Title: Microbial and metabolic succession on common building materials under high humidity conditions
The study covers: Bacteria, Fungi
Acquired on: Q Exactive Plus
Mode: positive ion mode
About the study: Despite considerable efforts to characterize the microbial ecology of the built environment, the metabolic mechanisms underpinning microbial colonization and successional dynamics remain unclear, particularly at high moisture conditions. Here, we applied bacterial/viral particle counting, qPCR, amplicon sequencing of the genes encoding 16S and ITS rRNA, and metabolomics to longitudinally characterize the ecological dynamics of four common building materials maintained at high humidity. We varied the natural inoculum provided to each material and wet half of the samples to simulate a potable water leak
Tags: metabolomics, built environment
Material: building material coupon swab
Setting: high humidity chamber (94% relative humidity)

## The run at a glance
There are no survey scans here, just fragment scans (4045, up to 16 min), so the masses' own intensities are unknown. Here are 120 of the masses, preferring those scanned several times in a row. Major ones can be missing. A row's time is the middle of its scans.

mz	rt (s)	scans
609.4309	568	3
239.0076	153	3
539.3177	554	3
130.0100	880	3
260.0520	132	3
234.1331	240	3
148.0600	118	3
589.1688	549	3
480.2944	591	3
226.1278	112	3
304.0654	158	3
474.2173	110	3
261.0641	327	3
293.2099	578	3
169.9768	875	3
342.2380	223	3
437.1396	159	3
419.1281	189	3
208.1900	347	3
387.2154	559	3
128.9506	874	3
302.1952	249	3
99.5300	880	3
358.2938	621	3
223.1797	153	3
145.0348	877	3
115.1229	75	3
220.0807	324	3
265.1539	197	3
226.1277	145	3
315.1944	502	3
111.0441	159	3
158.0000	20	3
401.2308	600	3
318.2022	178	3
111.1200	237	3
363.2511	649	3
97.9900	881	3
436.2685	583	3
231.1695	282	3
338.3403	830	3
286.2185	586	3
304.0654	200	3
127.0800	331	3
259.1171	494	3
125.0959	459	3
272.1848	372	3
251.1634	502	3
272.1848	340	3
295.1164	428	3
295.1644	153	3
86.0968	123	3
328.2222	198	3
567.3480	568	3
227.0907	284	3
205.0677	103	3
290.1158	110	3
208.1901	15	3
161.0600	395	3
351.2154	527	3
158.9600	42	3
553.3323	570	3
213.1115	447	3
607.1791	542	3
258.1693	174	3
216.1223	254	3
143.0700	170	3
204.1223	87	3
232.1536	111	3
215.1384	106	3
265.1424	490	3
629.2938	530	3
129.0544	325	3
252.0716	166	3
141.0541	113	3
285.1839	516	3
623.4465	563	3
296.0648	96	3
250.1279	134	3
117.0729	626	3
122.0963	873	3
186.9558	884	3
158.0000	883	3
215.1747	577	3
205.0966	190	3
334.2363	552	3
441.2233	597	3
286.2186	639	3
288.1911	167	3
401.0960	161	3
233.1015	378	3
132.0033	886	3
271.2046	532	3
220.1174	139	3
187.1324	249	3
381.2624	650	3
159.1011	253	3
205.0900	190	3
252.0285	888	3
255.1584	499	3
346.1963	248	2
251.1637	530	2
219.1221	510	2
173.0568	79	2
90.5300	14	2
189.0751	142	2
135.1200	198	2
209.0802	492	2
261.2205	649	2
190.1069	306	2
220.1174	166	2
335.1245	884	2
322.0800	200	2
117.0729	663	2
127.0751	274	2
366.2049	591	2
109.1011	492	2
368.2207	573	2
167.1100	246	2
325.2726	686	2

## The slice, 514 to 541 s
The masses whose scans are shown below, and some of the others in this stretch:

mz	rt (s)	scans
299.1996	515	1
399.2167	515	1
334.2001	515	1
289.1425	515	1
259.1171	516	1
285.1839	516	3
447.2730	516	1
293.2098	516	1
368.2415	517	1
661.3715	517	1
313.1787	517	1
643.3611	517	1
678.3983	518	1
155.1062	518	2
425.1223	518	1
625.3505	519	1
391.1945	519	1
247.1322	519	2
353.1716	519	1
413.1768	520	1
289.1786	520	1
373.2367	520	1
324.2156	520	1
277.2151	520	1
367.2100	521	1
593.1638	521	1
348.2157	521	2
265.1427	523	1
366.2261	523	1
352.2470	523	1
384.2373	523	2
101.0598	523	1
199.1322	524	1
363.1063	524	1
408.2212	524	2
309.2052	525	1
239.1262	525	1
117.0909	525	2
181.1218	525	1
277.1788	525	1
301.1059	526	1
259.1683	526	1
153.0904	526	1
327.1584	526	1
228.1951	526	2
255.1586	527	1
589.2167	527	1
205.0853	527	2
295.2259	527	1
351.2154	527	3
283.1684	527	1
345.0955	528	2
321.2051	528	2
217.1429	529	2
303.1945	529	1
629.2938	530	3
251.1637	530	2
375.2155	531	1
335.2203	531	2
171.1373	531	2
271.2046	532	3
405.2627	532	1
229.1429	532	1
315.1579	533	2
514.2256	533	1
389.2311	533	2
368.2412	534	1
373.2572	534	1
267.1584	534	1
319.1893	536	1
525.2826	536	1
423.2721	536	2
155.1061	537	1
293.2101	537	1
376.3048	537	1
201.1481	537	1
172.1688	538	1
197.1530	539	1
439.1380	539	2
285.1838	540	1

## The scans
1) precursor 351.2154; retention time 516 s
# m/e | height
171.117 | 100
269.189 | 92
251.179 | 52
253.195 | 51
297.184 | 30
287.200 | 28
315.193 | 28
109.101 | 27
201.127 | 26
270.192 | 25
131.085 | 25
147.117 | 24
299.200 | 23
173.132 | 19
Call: Ion formula C20H31O5+; adduct and structure open.
Assigned peaks: 297.184: C20H25O2+ (3 H2O lost); 287.200: C19H27O2+ (CH2O2 + H2O lost); 269.189: C19H25O+; 253.195: C19H25+; 251.179: C19H23+; 201.127: C14H17O+; 173.132: C13H17+; 171.117: C13H15+; 147.117: C11H15+; 131.085: C10H11+; 109.101: C8H13+

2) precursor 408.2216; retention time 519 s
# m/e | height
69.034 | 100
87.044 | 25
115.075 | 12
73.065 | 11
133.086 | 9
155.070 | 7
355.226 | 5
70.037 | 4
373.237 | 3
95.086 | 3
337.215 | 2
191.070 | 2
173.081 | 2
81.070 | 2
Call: Ranked ion formulas (unconfirmed): C18H34NO9+ 0.82. If right, neutral C18H30O9, [M+NH4]+. Under C18H34NO9+: assigned ions: 155.070 C8H11O3+, 133.086 C6H13O3+, 115.075 C6H11O2+, 87.044 C4H7O2+, 73.065 C4H9O+, 69.034 C4H5O+. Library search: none.

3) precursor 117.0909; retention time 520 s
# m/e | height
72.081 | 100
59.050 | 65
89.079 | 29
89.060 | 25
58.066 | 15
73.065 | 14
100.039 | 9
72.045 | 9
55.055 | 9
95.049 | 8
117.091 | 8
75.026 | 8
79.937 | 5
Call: Ion formula probably C6H13O2+. Much of the strong signal is not assigned to this ion.

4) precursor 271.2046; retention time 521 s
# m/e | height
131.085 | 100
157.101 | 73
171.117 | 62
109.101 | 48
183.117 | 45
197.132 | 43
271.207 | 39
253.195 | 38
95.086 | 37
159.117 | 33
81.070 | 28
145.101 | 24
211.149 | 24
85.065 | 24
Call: Ion formula C19H27O+; adduct and structure open. Class: Prenol lipids.
Assigned peaks: 271.207: C19H27O+ (precursor); 253.195: C19H25+ (H2O lost); 211.149: C16H19+ (C3H8O lost); 197.132: C15H17+ (C4H10O lost); 183.117: C14H15+ (C5H12O lost); 171.117: C13H15+; 159.117: C12H15+; 157.101: C12H13+; 145.101: C11H13+; 131.085: C10H11+; 109.101: C8H13+; 95.086: C7H11+; 85.065: C5H9O+; 81.070: C6H9+

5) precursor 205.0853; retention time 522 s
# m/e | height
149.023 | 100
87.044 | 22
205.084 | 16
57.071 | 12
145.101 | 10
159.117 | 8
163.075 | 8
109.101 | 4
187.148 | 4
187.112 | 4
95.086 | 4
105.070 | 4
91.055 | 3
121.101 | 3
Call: Ion formula C12H13O3+; adduct and structure open.
Assigned peaks: 205.084: C12H13O3+ (precursor); 163.075: C10H11O2+ (C2H2O lost); 149.023: C8H5O3+ (C4H8 lost); 87.044: C4H7O2+; 57.071: C4H9+

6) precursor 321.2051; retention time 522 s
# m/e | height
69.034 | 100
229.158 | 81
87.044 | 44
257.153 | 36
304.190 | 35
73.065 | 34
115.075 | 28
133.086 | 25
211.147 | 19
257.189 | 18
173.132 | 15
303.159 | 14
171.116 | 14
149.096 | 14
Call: Likely formula C19H28O4 ([M+H]+, ion C19H29O4+).
Assigned peaks: 257.189: C18H25O+ (CH2O2 + H2O lost); 257.153: C17H21O2+; 229.158: C16H21O+ (C3H8O3 lost); 211.147: C16H19+; 173.132: C13H17+; 171.116: C13H15+; 149.096: C10H13O+; 115.075: C6H11O2+; 87.044: C4H7O2+; 73.065: C4H9O+; 69.034: C4H5O+

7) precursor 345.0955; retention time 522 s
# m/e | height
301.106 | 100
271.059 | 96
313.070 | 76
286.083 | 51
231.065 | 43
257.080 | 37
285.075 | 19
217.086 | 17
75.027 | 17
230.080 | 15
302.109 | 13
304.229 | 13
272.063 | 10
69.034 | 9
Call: Tentative: Trypacidin (C18H16O7, [M+H]+), COC(=O)C1=CC(=O)C=C(OC)C12Oc1cc(C)cc(OC)c1C2=O, or a close isomer.
Assigned peaks: 313.070: C17H13O6+ (CH4O lost); 301.106: C17H17O5+ (CO2 lost); 286.083: C16H14O5+•; 285.075: C16H13O5+ (C2H4O2 lost); 271.059: C15H11O5+ (C3H6O2 lost); 257.080: C15H13O4+ (C3H4O3 lost)

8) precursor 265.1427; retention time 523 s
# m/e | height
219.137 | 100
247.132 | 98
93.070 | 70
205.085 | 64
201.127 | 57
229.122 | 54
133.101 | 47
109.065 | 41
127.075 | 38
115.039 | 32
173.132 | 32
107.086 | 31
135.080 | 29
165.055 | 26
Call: Tentative: 3-methylidene-4-[(E)-3-methyl-4-(4-methyl-5-oxooxolan-2-yl)but-2-enyl]oxolan-2-one (C15H20O4, [M+H]+), C=C1C(=O)OCC1CC=C(C)CC1CC(C)C(=O)O1, or a close isomer.
Assigned peaks: 247.132: C15H19O3+ (H2O lost); 229.122: C15H17O2+ (2 H2O lost); 219.137: C14H19O2+ (CH2O2 lost); 201.127: C14H17O+ (CH2O2 + H2O lost); 173.132: C13H17+ (C2H4O4 lost); 135.080: C9H11O+; 133.101: C10H13+; 109.065: C7H9O+; 107.086: C8H11+; 93.070: C7H9+

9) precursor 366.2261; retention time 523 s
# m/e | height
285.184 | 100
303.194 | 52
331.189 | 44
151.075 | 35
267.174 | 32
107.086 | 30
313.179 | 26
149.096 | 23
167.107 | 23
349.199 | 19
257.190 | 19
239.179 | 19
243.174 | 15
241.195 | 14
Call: Likely formula C20H28O5 ([M+NH4]+, ion C20H32NO5+).
Assigned peaks: 313.179: C20H25O3+ (2 H2O + NH3 lost); 303.194: C19H27O3+ (CH5NO2 lost); 285.184: C19H25O2+; 267.174: C19H23O+; 257.190: C18H25O+; 243.174: C17H23O+; 241.195: C18H25+; 239.179: C18H23+; 167.107: C10H15O2+; 151.075: C9H11O2+; 149.096: C10H13O+; 107.086: C8H11+

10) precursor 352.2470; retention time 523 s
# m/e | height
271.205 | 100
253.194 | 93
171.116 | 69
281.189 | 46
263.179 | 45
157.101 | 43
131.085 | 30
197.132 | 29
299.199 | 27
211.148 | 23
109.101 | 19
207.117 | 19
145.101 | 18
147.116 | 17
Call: Likely formula C20H30O4 ([M+NH4]+, ion C20H34NO4+).
Assigned peaks: 299.199: C20H27O2+ (2 H2O + NH3 lost); 281.189: C20H25O+; 271.205: C19H27O+; 263.179: C20H23+; 253.194: C19H25+; 171.116: C13H15+; 157.101: C12H13+; 147.116: C11H15+; 145.101: C11H13+; 131.085: C10H11+; 109.101: C8H13+

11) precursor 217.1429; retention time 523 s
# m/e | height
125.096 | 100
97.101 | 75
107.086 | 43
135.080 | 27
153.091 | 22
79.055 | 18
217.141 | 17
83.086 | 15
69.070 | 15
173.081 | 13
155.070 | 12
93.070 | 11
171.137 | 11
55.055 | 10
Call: Tentatively azelaic acid monoethyl ester, CCOC(=O)CCCCCCCC(=O)O (C11H20O4, [M+H]+).
Assigned peaks: 217.141: C11H21O4+ (precursor); 173.081: C8H13O4+ (C3H8 lost); 171.137: C10H19O2+ (CH2O2 lost); 155.070: C8H11O3+; 153.091: C9H13O2+; 135.080: C9H11O+; 125.096: C8H13O+ (C3H8O3 lost); 107.086: C8H11+; 97.101: C7H13+; 93.070: C7H9+; 83.086: C6H11+; 79.055: C6H7+; 69.070: C5H9+; 55.055: C4H7+
Candidates for C11H20O4 [M+H]+, with the chance of each: azelaic acid monoethyl ester, CCOC(=O)CCCCCCCC(=O)O (0.54); Undecanedioic acid, O=C(O)CCCCCCCCCC(=O)O (0.03); other (0.43)

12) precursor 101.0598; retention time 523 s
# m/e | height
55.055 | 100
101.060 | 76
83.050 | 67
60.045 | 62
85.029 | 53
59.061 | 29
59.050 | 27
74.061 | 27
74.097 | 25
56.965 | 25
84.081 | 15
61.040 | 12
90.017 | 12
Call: Neutral losses: H2O to 83.050, C2H2O to 59.050, CH2O2 to 55.055. Low-mass fragments fit 85.029 C4H5O2+, 83.050 C5H7O+, 60.045 C2H6NO+, 59.061 C2H7N2+, 59.050 C3H7O+, 55.055 C4H7+. No formula scored well. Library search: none.

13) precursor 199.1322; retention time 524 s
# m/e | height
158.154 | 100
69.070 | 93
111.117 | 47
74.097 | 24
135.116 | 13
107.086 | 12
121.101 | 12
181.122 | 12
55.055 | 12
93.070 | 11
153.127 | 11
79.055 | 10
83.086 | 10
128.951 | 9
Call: Ion formula C11H19O3+; adduct and structure open.
Assigned peaks: 181.122: C11H17O2+ (H2O lost); 153.127: C10H17O+ (CH2O2 lost); 135.116: C10H15+ (CH2O2 + H2O lost); 121.101: C9H13+ (C2H6O3 lost); 111.117: C8H15+ (C3H4O3 lost); 107.086: C8H11+ (C3H8O3 lost); 93.070: C7H9+; 83.086: C6H11+; 79.055: C6H7+; 69.070: C5H9+; 55.055: C4H7+

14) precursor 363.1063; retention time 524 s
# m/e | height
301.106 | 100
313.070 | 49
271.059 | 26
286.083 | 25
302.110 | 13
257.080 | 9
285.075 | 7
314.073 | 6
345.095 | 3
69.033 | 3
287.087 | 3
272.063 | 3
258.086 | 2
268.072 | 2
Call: Likely formula C18H18O8 ([M+H]+, ion C18H19O8+).
Assigned peaks: 313.070: C17H13O6+; 301.106: C17H17O5+ (CH2O3 lost); 286.083: C16H14O5+•; 285.075: C16H13O5+ (C2H6O3 lost); 271.059: C15H11O5+ (C3H8O3 lost); 257.080: C15H13O4+
Candidates for C18H18O8 [M+H]+, with the chance of each: COC(=O)c1cc(OC)cc(OC)c1Oc1cc(C)cc(O)c1C(=O)O (in silico) (0.06); 8'-O-methylasterric acid, COC(=O)c1cc(O)cc(OC)c1Oc1cc(C)cc(OC)c1C(=O)O (0.05); other (0.89)

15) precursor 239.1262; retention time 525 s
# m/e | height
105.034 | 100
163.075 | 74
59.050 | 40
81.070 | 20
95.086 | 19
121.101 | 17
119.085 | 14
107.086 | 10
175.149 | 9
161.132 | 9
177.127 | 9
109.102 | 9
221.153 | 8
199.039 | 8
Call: Likely formula C13H18O4 ([M+H]+, ion C13H19O4+).
Assigned peaks: 177.127: C12H17O+ (CH2O3 lost); 163.075: C10H11O2+ (C3H8O2 lost); 161.132: C12H17+ (CH2O4 lost); 121.101: C9H13+; 119.085: C9H11+; 109.102: C8H13+; 107.086: C8H11+; 105.034: C7H5O+; 95.086: C7H11+; 81.070: C6H9+; 59.050: C3H7O+

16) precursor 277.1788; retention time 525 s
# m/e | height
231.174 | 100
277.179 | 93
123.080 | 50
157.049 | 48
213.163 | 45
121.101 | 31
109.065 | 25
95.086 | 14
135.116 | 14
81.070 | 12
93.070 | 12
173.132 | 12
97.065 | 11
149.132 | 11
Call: Tentatively 13-Keto-8(14)-Podocarpen-18-oic acid, CC1(C(=O)O)CCCC2(C)C3CCC(=O)C=C3CCC12 (C17H24O3, [M+H]+).
Assigned peaks: 277.179: C17H25O3+ (precursor); 231.174: C16H23O+ (CH2O2 lost); 213.163: C16H21+ (CH2O2 + H2O lost); 173.132: C13H17+; 149.132: C11H17+; 135.116: C10H15+; 123.080: C8H11O+; 121.101: C9H13+; 109.065: C7H9O+; 97.065: C6H9O+; 95.086: C7H11+; 93.070: C7H9+; 81.070: C6H9+
Candidates for C17H24O3 [M+H]+, with the chance of each: 13-Keto-8(14)-Podocarpen-18-oic acid, CC1(C(=O)O)CCCC2(C)C3CCC(=O)C=C3CCC12 (0.60); CC1(C(=O)O)CCC2C(CCC3=CC(=O)CCC32C)C1 (0.04); CC(C)=C1CC(C)(C(=O)O)C23CCCC12CC(=O)CC3 (0.03); other (0.33)

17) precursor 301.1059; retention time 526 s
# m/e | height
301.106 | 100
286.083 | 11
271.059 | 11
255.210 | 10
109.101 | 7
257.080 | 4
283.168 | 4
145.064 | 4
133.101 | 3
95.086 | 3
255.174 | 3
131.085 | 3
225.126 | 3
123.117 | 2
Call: Likely formula C17H16O5 ([M+H]+, ion C17H17O5+).
Assigned peaks: 301.106: C17H17O5+ (precursor); 286.083: C16H14O5+•; 271.059: C15H11O5+ (C2H6 lost); 257.080: C15H13O4+ (C2H4O lost); 145.064: C10H9O+; 133.101: C10H13+; 131.085: C10H11+; 95.086: C7H11+

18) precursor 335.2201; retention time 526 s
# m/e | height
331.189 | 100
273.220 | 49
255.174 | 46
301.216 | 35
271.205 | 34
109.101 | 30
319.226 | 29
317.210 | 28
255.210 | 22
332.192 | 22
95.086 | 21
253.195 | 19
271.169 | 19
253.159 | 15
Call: Ion formula C20H31O4+; adduct and structure open.
Assigned peaks: 317.210: C20H29O3+ (H2O lost); 271.205: C19H27O+ (CH2O2 + H2O lost); 271.169: C18H23O2+; 255.210: C19H27+ (CH4O4 lost); 255.174: C18H23O+; 253.195: C19H25+; 253.159: C18H21O+; 109.101: C8H13+; 95.086: C7H11+

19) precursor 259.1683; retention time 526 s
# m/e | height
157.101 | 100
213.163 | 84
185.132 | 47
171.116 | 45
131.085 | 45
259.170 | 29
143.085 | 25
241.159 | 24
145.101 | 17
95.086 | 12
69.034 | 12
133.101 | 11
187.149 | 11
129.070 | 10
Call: Comes out with scan 16, and the two masses fit one molecule, C17H24O3, as [M+H]+ there and [M+H-H2O]+ here. The ion is then C17H23O2+.
Assigned peaks: 259.170: C17H23O2+ (precursor); 241.159: C17H21O+ (H2O lost); 213.163: C16H21+ (CH2O2 lost); 187.149: C14H19+ (C3H4O2 lost); 185.132: C14H17+ (C3H6O2 lost); 171.116: C13H15+ (C4H8O2 lost); 157.101: C12H13+; 145.101: C11H13+; 143.085: C11H11+; 133.101: C10H13+; 131.085: C10H11+; 129.070: C10H9+; 95.086: C7H11+; 69.034: C4H5O+

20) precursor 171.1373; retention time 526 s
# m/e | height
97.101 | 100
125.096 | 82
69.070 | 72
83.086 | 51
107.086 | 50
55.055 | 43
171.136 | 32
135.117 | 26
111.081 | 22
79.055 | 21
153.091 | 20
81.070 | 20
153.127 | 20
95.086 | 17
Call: Ion formula C10H19O2+; adduct and structure open. Possibly formed in the source.
Assigned peaks: 171.136: C10H19O2+ (precursor); 153.127: C10H17O+ (H2O lost); 135.117: C10H15+ (2 H2O lost); 125.096: C8H13O+ (C2H6O lost); 111.081: C7H11O+ (C3H8O lost); 107.086: C8H11+; 97.101: C7H13+ (C3H6O2 lost); 95.086: C7H11+ (C3H8O2 lost); 83.086: C6H11+ (C4H8O2 lost); 81.070: C6H9+ (C4H10O2 lost); 79.055: C6H7+; 69.070: C5H9+; 55.055: C4H7+

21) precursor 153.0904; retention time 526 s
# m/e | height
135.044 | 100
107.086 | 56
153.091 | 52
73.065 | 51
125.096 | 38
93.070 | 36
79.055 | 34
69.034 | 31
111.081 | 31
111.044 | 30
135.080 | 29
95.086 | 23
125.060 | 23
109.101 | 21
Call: Ion formula C9H13O2+; adduct and structure open. Possibly formed in the source.
Assigned peaks: 153.091: C9H13O2+ (precursor); 135.080: C9H11O+ (H2O lost); 125.096: C8H13O+ (CO lost); 125.060: C7H9O2+ (C2H4 lost); 111.081: C7H11O+ (C2H2O lost); 111.044: C6H7O2+ (C3H6 lost); 109.101: C8H13+ (CO2 lost); 107.086: C8H11+ (CH2O2 lost); 95.086: C7H11+ (C2H2O2 lost); 93.070: C7H9+ (C2H4O2 lost); 79.055: C6H7+ (C3H6O2 lost); 73.065: C4H9O+ (C5H4O lost); 69.034: C4H5O+ (C5H8O lost)

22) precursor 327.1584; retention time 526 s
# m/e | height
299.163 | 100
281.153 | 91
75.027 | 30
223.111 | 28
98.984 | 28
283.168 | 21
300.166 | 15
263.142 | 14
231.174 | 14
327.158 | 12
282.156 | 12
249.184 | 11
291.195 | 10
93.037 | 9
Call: Ion formula C20H23O4+; adduct and structure open.
Assigned peaks: 327.158: C20H23O4+ (precursor); 299.163: C19H23O3+ (CO lost); 281.153: C19H21O2+ (CH2O2 lost); 263.142: C19H19O+ (CH2O2 + H2O lost); 223.111: C16H15O+
Candidates, with the chance of each: CC12CCCC3(C)C1=C(OC2=O)C(=O)c1cc(C(C)(C)O)ccc13 as [M+H]+ (0.32); Cc1cc(=O)c(C)c2c3c1CC1C4CC(C)C(CC2)(C(=O)O4)C31O as [M+H]+ (0.05); Cc1c2c3c(cc(=O)c1C)CCC14C(=O)OC(CC1C)C(C2)C34O as [M+H]+ (0.05); CC1(C(=O)O)CCCC2(C)C1=C(O)C(=O)c1cc(C(C)(C)O)ccc12 as [M+H-H2O]+ (0.04); other (0.54)

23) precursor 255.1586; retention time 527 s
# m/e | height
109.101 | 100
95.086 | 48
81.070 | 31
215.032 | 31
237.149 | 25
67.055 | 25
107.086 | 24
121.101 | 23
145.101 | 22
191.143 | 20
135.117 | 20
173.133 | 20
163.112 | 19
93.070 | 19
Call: Likely formula C14H22O4 ([M+H]+, ion C14H23O4+).
Assigned peaks: 237.149: C14H21O3+ (H2O lost); 191.143: C13H19O+ (CH2O2 + H2O lost); 173.133: C13H17+; 163.112: C11H15O+ (C3H8O3 lost); 145.101: C11H13+; 135.117: C10H15+; 121.101: C9H13+; 109.101: C8H13+; 107.086: C8H11+; 95.086: C7H11+; 93.070: C7H9+; 81.070: C6H9+; 67.055: C5H7+

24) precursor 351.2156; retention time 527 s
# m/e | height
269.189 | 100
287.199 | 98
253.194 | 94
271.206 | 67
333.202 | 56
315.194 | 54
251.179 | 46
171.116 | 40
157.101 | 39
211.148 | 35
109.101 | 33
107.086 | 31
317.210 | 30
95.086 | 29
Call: Ion formula C20H31O5+; adduct and structure open.
Assigned peaks: 287.199: C19H27O2+ (CH2O2 + H2O lost); 271.206: C19H27O+ (CH4O4 lost); 269.189: C19H25O+; 253.194: C19H25+; 251.179: C19H23+; 171.116: C13H15+; 157.101: C12H13+; 109.101: C8H13+; 107.086: C8H11+; 95.086: C7H11+

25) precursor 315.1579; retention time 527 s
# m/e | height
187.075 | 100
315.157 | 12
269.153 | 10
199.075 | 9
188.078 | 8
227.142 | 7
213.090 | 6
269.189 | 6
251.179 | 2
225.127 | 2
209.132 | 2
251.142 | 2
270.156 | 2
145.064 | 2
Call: Ion formula C19H23O4+; adduct and structure open.
Assigned peaks: 315.157: C19H23O4+ (precursor); 269.153: C18H21O2+ (CH2O2 lost); 227.142: C16H19O+ (C3H4O3 lost); 213.090: C14H13O2+; 199.075: C13H11O2+; 187.075: C12H11O2+

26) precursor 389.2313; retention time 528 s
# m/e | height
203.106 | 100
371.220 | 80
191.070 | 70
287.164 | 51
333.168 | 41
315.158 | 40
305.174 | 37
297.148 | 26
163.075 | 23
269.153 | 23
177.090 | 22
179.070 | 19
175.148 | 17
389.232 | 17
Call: Ion formula C23H33O5+; adduct and structure open.
Assigned peaks: 389.232: C23H33O5+ (precursor); 371.220: C23H31O4+ (H2O lost); 333.168: C19H25O5+ (C4H8 lost); 315.158: C19H23O4+ (C4H10O lost); 305.174: C18H25O4+ (C5H8O lost); 287.164: C18H23O3+; 269.153: C18H21O2+; 203.106: C13H15O2+; 191.070: C11H11O3+; 179.070: C10H11O3+; 177.090: C11H13O2+; 175.148: C13H19+; 163.075: C10H11O2+

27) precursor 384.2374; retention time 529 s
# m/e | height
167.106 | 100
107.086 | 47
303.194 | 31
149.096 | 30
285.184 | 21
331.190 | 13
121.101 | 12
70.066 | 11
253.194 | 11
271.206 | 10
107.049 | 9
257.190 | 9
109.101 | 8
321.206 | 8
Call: Likely formula C20H30O6 ([M+NH4]+, ion C20H34NO6+).
Assigned peaks: 331.190: C20H27O4+ (2 H2O + NH3 lost); 321.206: C19H29O4+ (CH5NO2 lost); 303.194: C19H27O3+; 285.184: C19H25O2+; 271.206: C19H27O+; 257.190: C18H25O+; 253.194: C19H25+; 167.106: C10H15O2+; 149.096: C10H13O+; 121.101: C9H13+; 109.101: C8H13+; 107.086: C8H11+; 107.049: C7H7O+

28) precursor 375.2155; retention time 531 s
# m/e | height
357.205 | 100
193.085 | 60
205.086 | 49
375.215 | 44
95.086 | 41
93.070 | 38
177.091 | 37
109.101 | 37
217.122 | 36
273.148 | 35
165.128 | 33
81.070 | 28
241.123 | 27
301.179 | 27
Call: Ion formula C22H31O5+; adduct and structure open.
Assigned peaks: 375.215: C22H31O5+ (precursor); 357.205: C22H29O4+ (H2O lost); 301.179: C19H25O3+ (C3H6O2 lost); 273.148: C17H21O3+; 241.123: C16H17O2+; 217.122: C14H17O2+; 205.086: C12H13O3+; 193.085: C11H13O3+; 177.091: C11H13O2+; 165.128: C11H17O+; 109.101: C8H13+; 95.086: C7H11+; 93.070: C7H9+; 81.070: C6H9+

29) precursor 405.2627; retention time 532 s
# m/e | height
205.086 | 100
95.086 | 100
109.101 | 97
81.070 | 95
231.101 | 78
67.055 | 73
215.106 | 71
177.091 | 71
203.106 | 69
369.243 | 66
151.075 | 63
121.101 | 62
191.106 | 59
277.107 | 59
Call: Likely formula C24H36O5 ([M+H]+, ion C24H37O5+).
Assigned peaks: 369.243: C24H33O3+ (2 H2O lost); 277.107: C15H17O5+; 231.101: C14H15O3+; 215.106: C14H15O2+; 205.086: C12H13O3+; 203.106: C13H15O2+; 191.106: C12H15O2+; 177.091: C11H13O2+; 151.075: C9H11O2+; 121.101: C9H13+; 109.101: C8H13+; 95.086: C7H11+; 81.070: C6H9+; 67.055: C5H7+
Candidates for C24H36O5 [M+H]+, with the chance of each: COc1cc(OC)c2c(c1)C(CCCCCCCCCC1CCC(C)O1)OC2=O (0.33); CJ-13, COc1cc(OC)c2c(c1)C(CCCCCCCCCCCCC(C)=O)OC2=O (0.23); other (0.44)

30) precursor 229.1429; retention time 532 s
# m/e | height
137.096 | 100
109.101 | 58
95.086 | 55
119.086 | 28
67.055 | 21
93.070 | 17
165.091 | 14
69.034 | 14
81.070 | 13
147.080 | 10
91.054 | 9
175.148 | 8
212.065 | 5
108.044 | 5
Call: Ion formula C12H21O4+; adduct and structure open.
Assigned peaks: 165.091: C10H13O2+; 147.080: C10H11O+; 137.096: C9H13O+ (C3H8O3 lost); 119.086: C9H11+; 109.101: C8H13+; 95.086: C7H11+; 93.070: C7H9+; 91.054: C7H7+; 81.070: C6H9+; 69.034: C4H5O+; 67.055: C5H7+

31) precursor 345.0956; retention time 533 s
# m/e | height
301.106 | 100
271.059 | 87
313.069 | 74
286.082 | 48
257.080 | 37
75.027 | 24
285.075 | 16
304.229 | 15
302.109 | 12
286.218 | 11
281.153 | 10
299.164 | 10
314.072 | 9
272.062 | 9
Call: Appears at about the same time as scan 14, and the two masses fit one molecule, C18H18O8, as [M+H]+ there and [M+H-H2O]+ here. Going by this scan only: C18H16O7, [M+H]+: Trypacidin or an isomer (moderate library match). COC(=O)C1=CC(=O)C=C(OC)C12Oc1cc(C)cc(OC)c1C2=O.
Assigned peaks: 313.069: C17H13O6+ (CH4O lost); 301.106: C17H17O5+ (CO2 lost); 286.082: C16H14O5+•; 285.075: C16H13O5+ (C2H4O2 lost); 271.059: C15H11O5+ (C3H6O2 lost); 257.080: C15H13O4+ (C3H4O3 lost)

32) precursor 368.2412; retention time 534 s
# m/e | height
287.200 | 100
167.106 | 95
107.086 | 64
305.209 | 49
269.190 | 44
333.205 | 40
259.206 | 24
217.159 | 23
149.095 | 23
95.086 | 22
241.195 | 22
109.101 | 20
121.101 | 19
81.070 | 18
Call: Ion formula C20H34NO5+; adduct and structure open. Another ion of the same compound would help confirm this.
Assigned peaks: 333.205: C20H29O4+ (H2O + NH3 lost); 287.200: C19H27O2+; 269.190: C19H25O+; 259.206: C18H27O+; 241.195: C18H25+; 217.159: C15H21O+; 167.106: C10H15O2+; 149.095: C10H13O+; 121.101: C9H13+; 109.101: C8H13+; 107.086: C8H11+; 95.086: C7H11+; 81.070: C6H9+

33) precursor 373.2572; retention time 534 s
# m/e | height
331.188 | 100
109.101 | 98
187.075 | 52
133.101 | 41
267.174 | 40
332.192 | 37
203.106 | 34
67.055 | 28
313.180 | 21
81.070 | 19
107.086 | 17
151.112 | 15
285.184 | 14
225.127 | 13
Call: Ion formula probably C20H37O6+.
Assigned peaks: 285.184: C19H25O2+; 203.106: C13H15O2+; 187.075: C12H11O2+; 151.112: C10H15O+; 133.101: C10H13+; 109.101: C8H13+; 107.086: C8H11+; 81.070: C6H9+; 67.055: C5H7+

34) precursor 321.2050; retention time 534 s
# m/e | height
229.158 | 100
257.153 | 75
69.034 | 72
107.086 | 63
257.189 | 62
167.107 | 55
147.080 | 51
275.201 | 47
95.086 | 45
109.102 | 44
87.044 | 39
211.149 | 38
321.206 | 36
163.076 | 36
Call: Likely formula C19H28O4 ([M+H]+, ion C19H29O4+).
Assigned peaks: 321.206: C19H29O4+ (precursor); 275.201: C18H27O2+ (CH2O2 lost); 257.153: C17H21O2+; 229.158: C16H21O+ (C3H8O3 lost); 211.149: C16H19+; 167.107: C10H15O2+; 163.076: C10H11O2+; 147.080: C10H11O+; 109.102: C8H13+; 107.086: C8H11+; 95.086: C7H11+; 87.044: C4H7O2+; 69.034: C4H5O+

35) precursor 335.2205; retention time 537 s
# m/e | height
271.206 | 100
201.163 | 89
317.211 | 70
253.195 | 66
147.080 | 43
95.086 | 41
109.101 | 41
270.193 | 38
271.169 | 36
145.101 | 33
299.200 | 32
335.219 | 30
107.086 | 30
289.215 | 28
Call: Ion formula C20H31O4+; adduct and structure open.
Assigned peaks: 335.219: C20H31O4+ (precursor); 317.211: C20H29O3+ (H2O lost); 299.200: C20H27O2+ (2 H2O lost); 289.215: C19H29O2+ (CH2O2 lost); 271.206: C19H27O+ (CH2O2 + H2O lost); 271.169: C18H23O2+; 253.195: C19H25+; 201.163: C15H21+; 147.080: C10H11O+; 145.101: C11H13+; 109.101: C8H13+; 107.086: C8H11+; 95.086: C7H11+

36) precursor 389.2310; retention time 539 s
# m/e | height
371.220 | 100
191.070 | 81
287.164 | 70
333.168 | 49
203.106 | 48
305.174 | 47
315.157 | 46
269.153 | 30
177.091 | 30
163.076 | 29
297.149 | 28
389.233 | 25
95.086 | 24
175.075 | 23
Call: Ion formula C23H33O5+; adduct and structure open.
Assigned peaks: 389.233: C23H33O5+ (precursor); 371.220: C23H31O4+ (H2O lost); 305.174: C18H25O4+ (C5H8O lost); 287.164: C18H23O3+; 269.153: C18H21O2+; 203.106: C13H15O2+; 191.070: C11H11O3+; 177.091: C11H13O2+; 175.075: C11H11O2+; 163.076: C10H11O2+; 95.086: C7H11+

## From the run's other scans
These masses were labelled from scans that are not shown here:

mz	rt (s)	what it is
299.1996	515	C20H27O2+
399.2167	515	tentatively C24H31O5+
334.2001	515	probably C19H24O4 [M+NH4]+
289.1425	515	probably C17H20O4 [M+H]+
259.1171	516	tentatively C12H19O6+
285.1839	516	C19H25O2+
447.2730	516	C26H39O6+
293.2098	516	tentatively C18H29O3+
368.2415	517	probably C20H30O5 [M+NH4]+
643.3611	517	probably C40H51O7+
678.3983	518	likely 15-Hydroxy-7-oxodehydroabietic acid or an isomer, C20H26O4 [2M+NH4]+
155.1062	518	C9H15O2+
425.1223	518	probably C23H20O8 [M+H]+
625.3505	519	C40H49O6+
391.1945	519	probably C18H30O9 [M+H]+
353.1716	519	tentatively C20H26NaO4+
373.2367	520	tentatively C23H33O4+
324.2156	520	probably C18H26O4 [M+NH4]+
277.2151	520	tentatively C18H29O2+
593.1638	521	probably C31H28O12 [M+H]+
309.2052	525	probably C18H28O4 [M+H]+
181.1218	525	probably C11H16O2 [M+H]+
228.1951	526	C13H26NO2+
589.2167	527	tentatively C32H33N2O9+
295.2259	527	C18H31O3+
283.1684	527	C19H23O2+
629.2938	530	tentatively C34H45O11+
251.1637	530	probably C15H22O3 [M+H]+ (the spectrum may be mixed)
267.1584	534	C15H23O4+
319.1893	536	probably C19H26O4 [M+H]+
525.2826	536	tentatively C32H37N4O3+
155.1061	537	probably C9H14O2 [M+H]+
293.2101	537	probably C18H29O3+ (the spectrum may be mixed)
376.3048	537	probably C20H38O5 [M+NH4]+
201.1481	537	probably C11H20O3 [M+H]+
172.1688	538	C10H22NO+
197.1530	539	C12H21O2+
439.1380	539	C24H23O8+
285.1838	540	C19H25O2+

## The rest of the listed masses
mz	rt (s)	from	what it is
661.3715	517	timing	probably [2M+H]+ of the molecule that gives 678.3983 (likely 15-Hydroxy-7-oxodehydroabietic acid or an isomer)
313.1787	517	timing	probably [M+H-H2O]+ of the molecule that gives 678.3983 (likely 15-Hydroxy-7-oxodehydroabietic acid or an isomer)
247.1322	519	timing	probably [M+H-H2O]+ of the molecule that gives 265.1427 (C15H20O4)
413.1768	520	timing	probably [M+Na]+ of the molecule that gives 391.1945 (C18H30O9)
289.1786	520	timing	probably [M+H-H2O]+ of the molecule that gives 324.2156 (C18H26O4)
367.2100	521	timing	probably [M+H]+ of the molecule that gives 384.2373 (C20H30O6)
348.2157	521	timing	probably [M+NH4]+ of the molecule that gives 678.3983 (likely 15-Hydroxy-7-oxodehydroabietic acid or an isomer)
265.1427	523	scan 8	tentatively 3-methylidene-4-[(E)-3-methyl-4-(4-methyl-5-oxooxolan-2-yl)but-2-enyl]oxolan-2-one or an isomer, C15H20O4 [M+H]+
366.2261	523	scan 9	probably C20H28O5 [M+NH4]+
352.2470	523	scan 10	probably C20H30O4 [M+NH4]+
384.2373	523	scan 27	probably C20H30O6 [M+NH4]+
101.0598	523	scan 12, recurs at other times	unknown (perhaps background, or a peak's tail)
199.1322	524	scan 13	C11H19O3+
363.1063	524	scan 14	probably C18H18O8 [M+H]+
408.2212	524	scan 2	unknown
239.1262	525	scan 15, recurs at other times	probably C13H18O4 [M+H]+ (perhaps background, or a peak's tail)
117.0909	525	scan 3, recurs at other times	tentatively C6H13O2+ (the spectrum may be mixed) (perhaps background, or a peak's tail)
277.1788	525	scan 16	tentatively 13-Keto-8(14)-Podocarpen-18-oic acid, C17H24O3 [M+H]+
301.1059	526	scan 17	probably C17H16O5 [M+H]+
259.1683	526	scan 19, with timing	probably [M+H-H2O]+ of the molecule that gives 277.1788 (tentatively 13-Keto-8(14)-Podocarpen-18-oic acid)
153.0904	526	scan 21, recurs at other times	C9H13O2+ (perhaps background, or a peak's tail)
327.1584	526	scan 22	C20H23O4+
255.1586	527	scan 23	probably C14H22O4 [M+H]+
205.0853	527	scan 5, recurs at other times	C12H13O3+ (perhaps background, or a peak's tail)
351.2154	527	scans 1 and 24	C20H31O5+
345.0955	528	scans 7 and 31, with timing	tentatively Trypacidin or an isomer, C18H16O7 [M+H]+, though it may just be [M+H-H2O]+ of the molecule that gives 363.1063 (C18H18O8)
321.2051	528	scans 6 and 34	probably C19H28O4 [M+H]+
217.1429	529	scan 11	tentatively azelaic acid monoethyl ester, C11H20O4 [M+H]+
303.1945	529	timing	probably [M+H-H2O]+ of the molecule that gives 321.2051 (C19H28O4)
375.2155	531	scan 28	C22H31O5+
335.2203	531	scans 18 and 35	C20H31O4+
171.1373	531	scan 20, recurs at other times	C10H19O2+ (perhaps background, or a peak's tail)
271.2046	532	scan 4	C19H27O+
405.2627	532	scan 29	probably C24H36O5 [M+H]+
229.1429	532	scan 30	C12H21O4+
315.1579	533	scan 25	C19H23O4+
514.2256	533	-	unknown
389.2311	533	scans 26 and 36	C23H33O5+
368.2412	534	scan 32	probably C20H34NO5+
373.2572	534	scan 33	tentatively C20H37O6+
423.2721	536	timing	probably [2M+Na]+ of the molecule that gives 201.1481 (C11H20O3)

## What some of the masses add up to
- At 518 s, 4 masses probably come from one molecule, likely 15-Hydroxy-7-oxodehydroabietic acid or an isomer (C20H26O4): 678.3983 [2M+NH4]+, 348.2157 [M+NH4]+, 313.1787 [M+H-H2O]+ and 661.3715 [2M+H]+.
- At 519 s, 2 masses probably come from one molecule, C18H30O9: 391.1945 [M+H]+ and 413.1768 [M+Na]+.
- At 520 s, 2 masses probably come from one molecule, C18H26O4: 324.2156 [M+NH4]+ and 289.1786 [M+H-H2O]+.
- At 523 s, 2 masses probably come from one molecule, tentatively 3-methylidene-4-[(E)-3-methyl-4-(4-methyl-5-oxooxolan-2-yl)but-2-enyl]oxolan-2-one or an isomer (C15H20O4): 265.1427 [M+H]+ and 247.1322 [M+H-H2O]+.
- At 523 s, 2 masses probably come from one molecule, C20H30O6: 384.2373 [M+NH4]+ and 367.2100 [M+H]+.
- At 525 s, 2 masses probably come from one molecule, tentatively 13-Keto-8(14)-Podocarpen-18-oic acid (C17H24O3): 277.1788 [M+H]+ and 259.1683 [M+H-H2O]+.
- At 528 s, 2 masses probably come from one molecule, C19H28O4: 321.2051 [M+H]+ and 303.1945 [M+H-H2O]+.
- At 537 s, 2 masses probably come from one molecule, C11H20O3: 201.1481 [M+H]+ and 423.2721 [2M+Na]+.